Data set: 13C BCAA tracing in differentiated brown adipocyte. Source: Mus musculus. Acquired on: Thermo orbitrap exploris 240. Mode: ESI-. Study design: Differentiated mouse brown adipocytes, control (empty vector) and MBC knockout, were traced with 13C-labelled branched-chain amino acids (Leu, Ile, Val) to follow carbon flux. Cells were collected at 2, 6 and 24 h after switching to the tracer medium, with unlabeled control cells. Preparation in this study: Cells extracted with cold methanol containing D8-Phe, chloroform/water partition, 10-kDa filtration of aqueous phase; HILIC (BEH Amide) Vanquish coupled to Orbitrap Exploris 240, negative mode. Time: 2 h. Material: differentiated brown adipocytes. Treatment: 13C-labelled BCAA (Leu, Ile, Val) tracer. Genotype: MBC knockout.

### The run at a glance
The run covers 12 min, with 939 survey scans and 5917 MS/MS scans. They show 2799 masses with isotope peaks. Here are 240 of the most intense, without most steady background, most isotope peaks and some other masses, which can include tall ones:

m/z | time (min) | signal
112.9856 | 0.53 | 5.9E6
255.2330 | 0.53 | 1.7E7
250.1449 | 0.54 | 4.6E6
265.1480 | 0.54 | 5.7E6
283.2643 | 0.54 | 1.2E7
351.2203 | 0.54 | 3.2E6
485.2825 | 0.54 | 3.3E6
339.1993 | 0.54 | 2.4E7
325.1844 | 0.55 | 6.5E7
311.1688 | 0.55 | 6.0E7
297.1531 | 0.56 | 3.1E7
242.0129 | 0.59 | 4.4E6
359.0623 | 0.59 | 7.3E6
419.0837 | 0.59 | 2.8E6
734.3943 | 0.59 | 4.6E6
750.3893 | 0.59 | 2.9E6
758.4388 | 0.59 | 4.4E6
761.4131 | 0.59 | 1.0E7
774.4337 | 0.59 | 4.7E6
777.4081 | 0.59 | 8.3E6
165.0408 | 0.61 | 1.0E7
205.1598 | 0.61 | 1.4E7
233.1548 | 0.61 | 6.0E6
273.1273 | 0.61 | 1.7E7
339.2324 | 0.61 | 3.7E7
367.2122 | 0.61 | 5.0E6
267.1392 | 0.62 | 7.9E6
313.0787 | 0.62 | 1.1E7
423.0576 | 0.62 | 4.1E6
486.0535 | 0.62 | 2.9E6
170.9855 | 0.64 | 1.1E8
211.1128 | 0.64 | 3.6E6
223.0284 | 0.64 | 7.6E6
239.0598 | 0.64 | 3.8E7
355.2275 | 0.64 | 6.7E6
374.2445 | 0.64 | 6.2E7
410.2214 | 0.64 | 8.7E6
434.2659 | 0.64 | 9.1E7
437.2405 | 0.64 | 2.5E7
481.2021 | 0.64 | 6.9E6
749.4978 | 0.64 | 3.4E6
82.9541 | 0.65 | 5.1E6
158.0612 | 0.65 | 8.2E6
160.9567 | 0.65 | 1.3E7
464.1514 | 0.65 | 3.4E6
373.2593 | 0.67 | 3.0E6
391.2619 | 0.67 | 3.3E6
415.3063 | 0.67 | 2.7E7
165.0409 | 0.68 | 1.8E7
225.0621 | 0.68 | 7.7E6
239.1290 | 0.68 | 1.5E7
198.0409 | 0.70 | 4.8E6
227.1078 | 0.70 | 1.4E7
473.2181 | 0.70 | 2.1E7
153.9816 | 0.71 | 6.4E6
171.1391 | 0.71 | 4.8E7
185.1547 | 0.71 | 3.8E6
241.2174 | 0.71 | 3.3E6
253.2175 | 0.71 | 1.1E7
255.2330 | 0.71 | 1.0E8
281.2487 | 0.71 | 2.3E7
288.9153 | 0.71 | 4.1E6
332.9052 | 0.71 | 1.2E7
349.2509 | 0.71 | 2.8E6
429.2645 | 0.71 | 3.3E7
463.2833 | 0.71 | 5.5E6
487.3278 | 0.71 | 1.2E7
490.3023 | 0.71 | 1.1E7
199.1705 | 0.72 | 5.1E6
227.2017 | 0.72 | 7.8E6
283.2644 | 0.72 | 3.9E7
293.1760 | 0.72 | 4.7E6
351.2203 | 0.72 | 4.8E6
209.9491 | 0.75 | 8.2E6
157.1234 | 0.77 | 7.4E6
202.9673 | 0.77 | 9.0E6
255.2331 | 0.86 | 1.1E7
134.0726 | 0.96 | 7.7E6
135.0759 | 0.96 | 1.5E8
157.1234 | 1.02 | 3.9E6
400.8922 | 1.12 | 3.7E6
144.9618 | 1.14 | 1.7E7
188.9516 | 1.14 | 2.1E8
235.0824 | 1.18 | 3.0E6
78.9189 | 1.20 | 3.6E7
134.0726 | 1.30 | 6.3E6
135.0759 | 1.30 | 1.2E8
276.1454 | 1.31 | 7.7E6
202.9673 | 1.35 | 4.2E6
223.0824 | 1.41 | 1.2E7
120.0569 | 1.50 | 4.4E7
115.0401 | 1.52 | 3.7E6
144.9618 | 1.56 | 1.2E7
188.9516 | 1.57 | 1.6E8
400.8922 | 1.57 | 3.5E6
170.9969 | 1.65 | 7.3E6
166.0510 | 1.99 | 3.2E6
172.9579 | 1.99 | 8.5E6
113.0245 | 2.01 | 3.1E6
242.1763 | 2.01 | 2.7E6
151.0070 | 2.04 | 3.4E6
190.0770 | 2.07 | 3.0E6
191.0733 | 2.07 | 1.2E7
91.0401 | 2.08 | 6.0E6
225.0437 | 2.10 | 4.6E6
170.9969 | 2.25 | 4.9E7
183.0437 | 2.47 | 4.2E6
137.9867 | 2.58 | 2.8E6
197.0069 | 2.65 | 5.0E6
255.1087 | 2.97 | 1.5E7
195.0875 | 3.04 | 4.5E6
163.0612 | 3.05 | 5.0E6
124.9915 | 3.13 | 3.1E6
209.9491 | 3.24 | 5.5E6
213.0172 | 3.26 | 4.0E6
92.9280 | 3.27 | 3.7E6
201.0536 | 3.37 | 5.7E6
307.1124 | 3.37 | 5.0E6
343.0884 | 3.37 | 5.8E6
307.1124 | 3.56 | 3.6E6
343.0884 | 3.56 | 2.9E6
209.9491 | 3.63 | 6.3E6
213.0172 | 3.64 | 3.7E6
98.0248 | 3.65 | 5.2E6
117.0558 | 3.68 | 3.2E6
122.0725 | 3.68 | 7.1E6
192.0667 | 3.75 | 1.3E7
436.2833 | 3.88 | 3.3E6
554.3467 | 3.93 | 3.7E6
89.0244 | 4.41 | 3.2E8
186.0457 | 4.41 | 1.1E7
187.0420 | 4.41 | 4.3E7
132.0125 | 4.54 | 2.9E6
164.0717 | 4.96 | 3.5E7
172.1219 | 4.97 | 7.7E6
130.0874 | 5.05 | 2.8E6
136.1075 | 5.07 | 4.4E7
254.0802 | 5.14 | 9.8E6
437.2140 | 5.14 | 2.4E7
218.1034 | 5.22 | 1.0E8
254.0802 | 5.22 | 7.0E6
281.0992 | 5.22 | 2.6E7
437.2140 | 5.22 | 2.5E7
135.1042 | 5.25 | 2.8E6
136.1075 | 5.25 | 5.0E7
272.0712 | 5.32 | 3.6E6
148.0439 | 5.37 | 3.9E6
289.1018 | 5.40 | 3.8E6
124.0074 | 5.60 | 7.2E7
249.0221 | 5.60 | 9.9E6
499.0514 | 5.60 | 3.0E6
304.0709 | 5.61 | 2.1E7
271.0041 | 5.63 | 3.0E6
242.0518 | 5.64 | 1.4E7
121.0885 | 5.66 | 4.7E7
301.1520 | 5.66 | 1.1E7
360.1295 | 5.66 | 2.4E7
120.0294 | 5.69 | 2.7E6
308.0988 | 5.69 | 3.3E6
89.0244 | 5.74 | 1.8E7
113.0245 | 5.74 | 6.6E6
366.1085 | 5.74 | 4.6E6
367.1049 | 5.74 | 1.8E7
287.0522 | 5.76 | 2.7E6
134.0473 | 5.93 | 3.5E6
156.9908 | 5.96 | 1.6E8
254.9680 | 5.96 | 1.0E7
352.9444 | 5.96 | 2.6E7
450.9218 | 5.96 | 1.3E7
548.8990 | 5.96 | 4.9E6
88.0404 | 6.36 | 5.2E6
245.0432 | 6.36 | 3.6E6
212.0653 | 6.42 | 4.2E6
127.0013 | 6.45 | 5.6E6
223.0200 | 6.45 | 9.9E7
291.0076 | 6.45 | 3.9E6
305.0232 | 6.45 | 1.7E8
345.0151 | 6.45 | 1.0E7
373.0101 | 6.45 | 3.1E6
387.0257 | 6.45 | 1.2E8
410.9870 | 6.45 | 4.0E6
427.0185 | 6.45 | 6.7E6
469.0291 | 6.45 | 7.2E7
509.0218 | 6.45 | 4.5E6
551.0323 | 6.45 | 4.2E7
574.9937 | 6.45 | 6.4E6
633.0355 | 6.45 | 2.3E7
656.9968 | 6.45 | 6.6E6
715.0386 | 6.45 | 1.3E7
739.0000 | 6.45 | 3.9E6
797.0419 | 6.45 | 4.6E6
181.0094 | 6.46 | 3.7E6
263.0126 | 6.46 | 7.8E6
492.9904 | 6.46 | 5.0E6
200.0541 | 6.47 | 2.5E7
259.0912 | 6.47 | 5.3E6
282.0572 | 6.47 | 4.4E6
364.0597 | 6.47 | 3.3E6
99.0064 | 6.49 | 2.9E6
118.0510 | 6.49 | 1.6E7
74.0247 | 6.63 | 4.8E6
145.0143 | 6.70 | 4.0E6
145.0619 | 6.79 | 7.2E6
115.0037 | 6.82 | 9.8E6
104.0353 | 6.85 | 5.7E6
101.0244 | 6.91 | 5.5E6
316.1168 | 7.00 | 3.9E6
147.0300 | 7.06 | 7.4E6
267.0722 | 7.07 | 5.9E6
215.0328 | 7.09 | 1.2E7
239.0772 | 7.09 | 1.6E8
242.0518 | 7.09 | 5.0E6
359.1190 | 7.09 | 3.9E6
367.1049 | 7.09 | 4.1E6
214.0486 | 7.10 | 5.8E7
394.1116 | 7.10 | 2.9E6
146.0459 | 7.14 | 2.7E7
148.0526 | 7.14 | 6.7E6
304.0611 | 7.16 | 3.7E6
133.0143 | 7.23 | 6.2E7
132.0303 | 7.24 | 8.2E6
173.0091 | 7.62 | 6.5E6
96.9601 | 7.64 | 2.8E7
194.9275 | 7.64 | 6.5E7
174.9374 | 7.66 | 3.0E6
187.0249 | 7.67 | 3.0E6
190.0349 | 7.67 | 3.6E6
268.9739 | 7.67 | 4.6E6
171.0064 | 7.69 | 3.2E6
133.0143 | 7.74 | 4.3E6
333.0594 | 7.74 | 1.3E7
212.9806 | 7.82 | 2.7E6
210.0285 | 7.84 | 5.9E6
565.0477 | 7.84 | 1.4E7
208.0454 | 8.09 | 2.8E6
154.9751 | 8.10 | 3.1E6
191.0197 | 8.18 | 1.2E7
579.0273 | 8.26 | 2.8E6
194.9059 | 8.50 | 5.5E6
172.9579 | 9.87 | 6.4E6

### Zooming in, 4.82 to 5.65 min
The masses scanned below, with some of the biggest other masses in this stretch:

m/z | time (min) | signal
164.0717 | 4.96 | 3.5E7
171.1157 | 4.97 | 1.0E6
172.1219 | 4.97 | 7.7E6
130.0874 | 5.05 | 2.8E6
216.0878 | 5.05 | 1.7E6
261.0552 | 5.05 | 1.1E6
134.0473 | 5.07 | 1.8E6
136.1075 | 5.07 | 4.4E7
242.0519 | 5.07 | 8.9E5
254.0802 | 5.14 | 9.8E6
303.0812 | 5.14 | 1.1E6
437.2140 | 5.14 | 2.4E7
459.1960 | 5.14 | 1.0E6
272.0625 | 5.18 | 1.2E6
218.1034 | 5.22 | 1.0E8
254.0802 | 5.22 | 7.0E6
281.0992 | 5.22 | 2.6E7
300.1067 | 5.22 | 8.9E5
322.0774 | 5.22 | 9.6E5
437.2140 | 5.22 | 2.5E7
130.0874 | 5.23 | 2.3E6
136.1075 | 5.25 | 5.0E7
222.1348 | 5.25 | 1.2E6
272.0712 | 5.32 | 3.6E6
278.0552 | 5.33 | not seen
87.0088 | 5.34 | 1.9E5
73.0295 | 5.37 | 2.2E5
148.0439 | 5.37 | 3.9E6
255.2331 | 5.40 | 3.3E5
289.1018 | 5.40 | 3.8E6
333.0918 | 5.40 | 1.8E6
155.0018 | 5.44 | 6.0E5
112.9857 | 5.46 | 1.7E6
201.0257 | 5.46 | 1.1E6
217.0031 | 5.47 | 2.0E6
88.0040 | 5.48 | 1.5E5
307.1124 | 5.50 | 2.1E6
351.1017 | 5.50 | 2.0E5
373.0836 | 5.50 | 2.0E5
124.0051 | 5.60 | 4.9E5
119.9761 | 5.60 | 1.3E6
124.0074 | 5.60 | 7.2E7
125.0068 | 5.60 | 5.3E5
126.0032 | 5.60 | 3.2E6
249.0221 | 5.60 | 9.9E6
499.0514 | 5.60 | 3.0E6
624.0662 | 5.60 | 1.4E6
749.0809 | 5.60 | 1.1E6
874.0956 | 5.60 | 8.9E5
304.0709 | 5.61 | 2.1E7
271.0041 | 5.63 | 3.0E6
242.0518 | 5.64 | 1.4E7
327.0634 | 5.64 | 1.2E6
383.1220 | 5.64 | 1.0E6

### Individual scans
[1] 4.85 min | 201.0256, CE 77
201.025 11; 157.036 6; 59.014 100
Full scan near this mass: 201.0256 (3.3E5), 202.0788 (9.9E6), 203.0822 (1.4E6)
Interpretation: Tentative formulas, best first: C5H13O4S2-, score 0.17. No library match.

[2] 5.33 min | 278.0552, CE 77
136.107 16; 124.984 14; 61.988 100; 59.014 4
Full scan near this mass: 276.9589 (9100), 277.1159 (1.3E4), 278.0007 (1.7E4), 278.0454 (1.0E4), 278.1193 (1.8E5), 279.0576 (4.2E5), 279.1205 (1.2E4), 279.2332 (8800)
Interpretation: Tentative formulas, best first: C6H16NO9S-, score 0.20. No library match.

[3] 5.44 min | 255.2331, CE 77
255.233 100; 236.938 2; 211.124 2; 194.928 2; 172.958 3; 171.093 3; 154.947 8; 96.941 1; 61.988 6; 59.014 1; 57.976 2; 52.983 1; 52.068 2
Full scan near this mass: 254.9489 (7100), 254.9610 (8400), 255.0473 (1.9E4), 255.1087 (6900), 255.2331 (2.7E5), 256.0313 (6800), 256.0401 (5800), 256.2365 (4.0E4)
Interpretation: The ion is C16H31O2-.

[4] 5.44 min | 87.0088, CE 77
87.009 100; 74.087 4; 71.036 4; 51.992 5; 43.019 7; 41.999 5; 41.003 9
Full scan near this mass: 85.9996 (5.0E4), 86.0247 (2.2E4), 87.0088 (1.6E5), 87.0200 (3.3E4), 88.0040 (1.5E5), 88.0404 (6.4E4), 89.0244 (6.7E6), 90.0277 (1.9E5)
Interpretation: The ion is C3H3O3-. This scan alone may not settle the call.

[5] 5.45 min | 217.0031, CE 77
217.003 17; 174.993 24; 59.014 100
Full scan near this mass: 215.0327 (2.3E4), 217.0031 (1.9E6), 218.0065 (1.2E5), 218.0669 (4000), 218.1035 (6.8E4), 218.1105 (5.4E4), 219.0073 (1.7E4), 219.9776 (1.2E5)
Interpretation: Mass differences fit C2H2O to 174.993. Low-mass fragments fit 59.014 C2H3O2-. Formula: undetermined. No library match.

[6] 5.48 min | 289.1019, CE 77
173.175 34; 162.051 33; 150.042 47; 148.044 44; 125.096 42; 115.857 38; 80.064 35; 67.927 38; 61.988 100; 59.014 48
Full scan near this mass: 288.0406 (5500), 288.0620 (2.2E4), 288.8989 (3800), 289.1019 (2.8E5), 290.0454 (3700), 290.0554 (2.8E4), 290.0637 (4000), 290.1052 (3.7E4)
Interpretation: Best ion formula, uncertain: C15H17N2O2S-. Another ion of the same compound would help confirm this.

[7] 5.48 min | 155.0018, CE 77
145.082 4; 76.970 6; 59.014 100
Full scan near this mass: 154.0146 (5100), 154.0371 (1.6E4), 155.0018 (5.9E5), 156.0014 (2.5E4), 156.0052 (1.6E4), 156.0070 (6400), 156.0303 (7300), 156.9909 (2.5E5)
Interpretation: Best ion formula, uncertain: C3H7O5S-. This scan alone may not settle the call.
Peak formulas, by exact mass:
- m/z 59.014 C2H3O2-
- m/z 76.970 CHO2S-

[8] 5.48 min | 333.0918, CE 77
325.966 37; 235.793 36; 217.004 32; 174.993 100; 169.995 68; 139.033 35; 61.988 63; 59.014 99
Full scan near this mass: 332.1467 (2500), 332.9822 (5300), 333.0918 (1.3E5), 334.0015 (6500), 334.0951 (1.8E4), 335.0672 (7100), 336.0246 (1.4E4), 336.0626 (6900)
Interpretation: Best ion formula, uncertain: C16H17N2O4S-. This scan alone may not settle the call.

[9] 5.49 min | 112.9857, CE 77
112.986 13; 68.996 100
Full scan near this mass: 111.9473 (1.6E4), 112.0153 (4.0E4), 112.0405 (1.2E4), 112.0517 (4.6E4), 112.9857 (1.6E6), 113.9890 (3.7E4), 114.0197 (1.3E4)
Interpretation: [M-H]- of C2HF3O2; best candidate, uncertain: Trifluoroacetic acid, O=C(O)C(F)(F)F. Class: Carboxylic acids and derivatives.
Ranked candidates for C2HF3O2 [M-H]-:
- 0.69 Trifluoroacetic acid, O=C(O)C(F)(F)F
- 0.04 2,2-difluoro-2-hydroxyacetyl fluoride, O=C(F)C(O)(F)F
- 0.27 none of these
Peak formulas, by exact mass:
- m/z 68.996 CF3-
- m/z 112.986 C2F3O2- (precursor)

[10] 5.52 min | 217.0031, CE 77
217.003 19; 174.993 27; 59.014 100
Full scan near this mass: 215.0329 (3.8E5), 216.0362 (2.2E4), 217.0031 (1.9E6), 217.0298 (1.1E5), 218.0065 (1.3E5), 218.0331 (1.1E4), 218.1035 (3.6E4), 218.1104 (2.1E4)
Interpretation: Mass differences fit C2H2O to 174.993. Low-mass fragments fit 59.014 C2H3O2-. Formula: undetermined. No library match.

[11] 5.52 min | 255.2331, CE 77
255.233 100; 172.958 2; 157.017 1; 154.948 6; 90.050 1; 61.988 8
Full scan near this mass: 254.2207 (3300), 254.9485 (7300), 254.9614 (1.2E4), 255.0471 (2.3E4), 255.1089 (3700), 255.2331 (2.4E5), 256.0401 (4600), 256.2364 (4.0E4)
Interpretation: Best ion formula, uncertain: C16H31O2-.

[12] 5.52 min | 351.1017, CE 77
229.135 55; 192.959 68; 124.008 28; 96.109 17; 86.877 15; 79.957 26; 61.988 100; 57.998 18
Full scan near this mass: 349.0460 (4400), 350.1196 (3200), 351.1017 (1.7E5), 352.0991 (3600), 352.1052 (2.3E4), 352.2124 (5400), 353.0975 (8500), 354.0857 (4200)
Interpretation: The ion is C16H19N2O5S-. This scan alone may not settle the call.
Peak formulas, by exact mass:
- m/z 124.008 C2H6NO3S-
- m/z 229.135 C14H17N2O-

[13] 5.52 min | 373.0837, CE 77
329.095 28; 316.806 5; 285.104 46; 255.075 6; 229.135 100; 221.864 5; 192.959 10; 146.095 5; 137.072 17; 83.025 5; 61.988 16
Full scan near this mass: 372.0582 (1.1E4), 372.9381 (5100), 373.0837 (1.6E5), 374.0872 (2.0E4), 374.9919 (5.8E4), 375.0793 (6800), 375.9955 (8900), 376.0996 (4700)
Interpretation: The ion is C16H18N2NaO5S-. Another ion of the same compound would help confirm this.
Peak formulas, by exact mass:
- m/z 83.025 C3H3N2O-
- m/z 137.072 C7H9N2O-
- m/z 146.095 C8H13NNa-
- m/z 229.135 C14H17N2O-
- m/z 255.075 C12H12N2NaO3-
- m/z 285.104 C14H18N2NaOS-
- m/z 329.095 C15H18N2NaO3S-

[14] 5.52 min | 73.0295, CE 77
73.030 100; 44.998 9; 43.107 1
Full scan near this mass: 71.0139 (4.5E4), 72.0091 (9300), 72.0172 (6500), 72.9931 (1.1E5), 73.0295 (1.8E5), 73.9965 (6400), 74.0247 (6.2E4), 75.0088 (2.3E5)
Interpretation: The ion is C3H5O2-. This scan alone may not settle the call.
Ranked candidates:
- 0.09 propionate, CCC(=O)O as [M-H]-
- 0.05 Hydroxyacetone, CC(=O)CO as [M-H]-
- 0.03 Methyl acetate, COC(C)=O as [M-H]-
- 0.03 Glycerol, OCC(O)CO as [M-H-H2O]-
- 0.80 none of these
Peak formulas, by exact mass:
- m/z 44.998 CHO2-
- m/z 73.030 C3H5O2- (precursor)

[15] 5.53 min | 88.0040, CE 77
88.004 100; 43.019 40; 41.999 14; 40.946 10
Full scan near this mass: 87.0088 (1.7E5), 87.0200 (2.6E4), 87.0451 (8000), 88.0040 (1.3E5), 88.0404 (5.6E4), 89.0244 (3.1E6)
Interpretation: The ion is C2H2NO3-.

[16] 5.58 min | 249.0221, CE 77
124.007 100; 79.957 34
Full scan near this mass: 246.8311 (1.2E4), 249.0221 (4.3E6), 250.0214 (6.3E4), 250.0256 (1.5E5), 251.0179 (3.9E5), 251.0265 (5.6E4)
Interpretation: Best ion formula, uncertain: C4H13N2O6S2-.
Peak formulas, by exact mass:
- m/z 124.007 C2H6NO3S-

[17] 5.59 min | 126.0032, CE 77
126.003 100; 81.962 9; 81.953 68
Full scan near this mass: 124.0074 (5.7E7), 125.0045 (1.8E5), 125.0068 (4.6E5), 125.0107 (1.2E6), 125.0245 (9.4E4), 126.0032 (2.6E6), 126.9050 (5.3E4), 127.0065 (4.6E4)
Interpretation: Likely inorganic or metal-containing ion.

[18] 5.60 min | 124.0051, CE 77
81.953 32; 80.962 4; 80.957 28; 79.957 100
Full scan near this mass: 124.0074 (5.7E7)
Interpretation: Likely inorganic or metal-containing ion.

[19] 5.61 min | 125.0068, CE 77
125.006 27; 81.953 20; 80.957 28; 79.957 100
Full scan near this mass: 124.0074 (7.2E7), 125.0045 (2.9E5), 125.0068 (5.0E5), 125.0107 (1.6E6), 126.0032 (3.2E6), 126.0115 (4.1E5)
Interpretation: Likely inorganic or metal-containing ion. The spectrum may be mixed.

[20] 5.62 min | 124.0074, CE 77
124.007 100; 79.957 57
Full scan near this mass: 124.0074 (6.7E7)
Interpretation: [M-H]- of C2H7NO3S: Taurine, NCCS(=O)(=O)O.
Ranked candidates for C2H7NO3S [M-H]-:
- 0.97 Taurine, NCCS(=O)(=O)O
- 0.03 none of these

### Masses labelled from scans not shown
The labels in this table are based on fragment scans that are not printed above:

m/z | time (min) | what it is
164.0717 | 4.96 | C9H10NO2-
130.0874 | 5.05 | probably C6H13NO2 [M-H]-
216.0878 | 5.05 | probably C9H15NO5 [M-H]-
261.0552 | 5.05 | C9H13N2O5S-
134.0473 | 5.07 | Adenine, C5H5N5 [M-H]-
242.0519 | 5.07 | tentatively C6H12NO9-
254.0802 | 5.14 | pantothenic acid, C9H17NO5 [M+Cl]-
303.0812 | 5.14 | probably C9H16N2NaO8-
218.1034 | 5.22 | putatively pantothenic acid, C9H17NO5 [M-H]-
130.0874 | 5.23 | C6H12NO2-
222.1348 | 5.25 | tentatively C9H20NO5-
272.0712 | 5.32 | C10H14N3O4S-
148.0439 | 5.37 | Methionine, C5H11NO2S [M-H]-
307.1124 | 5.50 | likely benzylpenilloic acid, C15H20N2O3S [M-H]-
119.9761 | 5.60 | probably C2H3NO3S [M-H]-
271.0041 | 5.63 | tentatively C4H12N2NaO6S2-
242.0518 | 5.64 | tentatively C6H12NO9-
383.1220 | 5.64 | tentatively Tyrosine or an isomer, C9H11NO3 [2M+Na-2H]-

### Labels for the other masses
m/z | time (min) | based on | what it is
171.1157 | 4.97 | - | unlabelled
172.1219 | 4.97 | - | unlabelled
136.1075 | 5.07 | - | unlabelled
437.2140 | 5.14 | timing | probably [2M-H]- of the molecule that gives 254.0802 (pantothenic acid)
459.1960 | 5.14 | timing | probably [2M+Na-2H]- of the molecule that gives 254.0802 (pantothenic acid)
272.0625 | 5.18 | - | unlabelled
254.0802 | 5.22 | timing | probably [M+Cl]- of the molecule that gives 218.1034 (putatively pantothenic acid)
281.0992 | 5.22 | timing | probably [M+NO3]- of the molecule that gives 218.1034 (putatively pantothenic acid)
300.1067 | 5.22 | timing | probably [M-H+CH3COONa]- of the molecule that gives 218.1034 (putatively pantothenic acid)
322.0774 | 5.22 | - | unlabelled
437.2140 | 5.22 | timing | probably [2M-H]- of the molecule that gives 218.1034 (putatively pantothenic acid)
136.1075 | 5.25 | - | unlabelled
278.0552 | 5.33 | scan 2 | unlabelled
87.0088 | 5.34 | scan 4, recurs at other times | probably C3H3O3- (perhaps background, or a peak's tail)
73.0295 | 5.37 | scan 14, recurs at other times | probably C3H5O2- (perhaps background, or a peak's tail)
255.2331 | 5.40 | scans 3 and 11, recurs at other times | probably C16H31O2- (perhaps background, or a peak's tail)
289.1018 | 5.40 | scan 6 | tentatively C15H17N2O2S-
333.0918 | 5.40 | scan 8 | tentatively C16H17N2O4S-
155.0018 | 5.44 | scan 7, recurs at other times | tentatively C3H7O5S- (perhaps background, or a peak's tail)
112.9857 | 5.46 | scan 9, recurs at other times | tentatively Trifluoroacetic acid, C2HF3O2 [M-H]-, usually a lab contaminant (perhaps background, or a peak's tail)
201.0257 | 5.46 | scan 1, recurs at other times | unlabelled (perhaps background, or a peak's tail)
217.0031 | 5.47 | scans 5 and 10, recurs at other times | unlabelled (perhaps background, or a peak's tail)
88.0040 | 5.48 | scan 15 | probably C2H2NO3-
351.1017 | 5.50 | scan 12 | probably C16H19N2O5S-
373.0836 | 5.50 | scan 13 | probably C16H18N2NaO5S-
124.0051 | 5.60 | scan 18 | probably an inorganic or metal-containing ion
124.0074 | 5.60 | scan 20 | Taurine, C2H7NO3S [M-H]-
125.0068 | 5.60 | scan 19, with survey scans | probably an isotope peak of 124.0074
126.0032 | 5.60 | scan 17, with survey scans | probably an isotope peak of 124.0074
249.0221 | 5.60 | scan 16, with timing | probably [2M-H]- of the molecule that gives 124.0074 (Taurine)
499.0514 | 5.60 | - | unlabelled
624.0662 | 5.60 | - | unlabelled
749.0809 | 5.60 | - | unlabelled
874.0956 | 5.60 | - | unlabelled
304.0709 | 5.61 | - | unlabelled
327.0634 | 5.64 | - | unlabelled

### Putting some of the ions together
- At 5.14 min, 3 masses probably come from one molecule, pantothenic acid (C9H17NO5): 254.0802 [M+Cl]-, 437.2140 [2M-H]- and 459.1960 [2M+Na-2H]-.
- At 5.22 min, 5 masses probably come from one molecule, putatively pantothenic acid (C9H17NO5): 218.1034 [M-H]-, 254.0802 [M+Cl]-, 281.0992 [M+NO3]-, 300.1067 [M-H+CH3COONa]- and 437.2140 [2M-H]-.
- At 5.60 min, 2 masses probably come from one molecule, Taurine (C2H7NO3S): 124.0074 [M-H]- and 249.0221 [2M-H]-.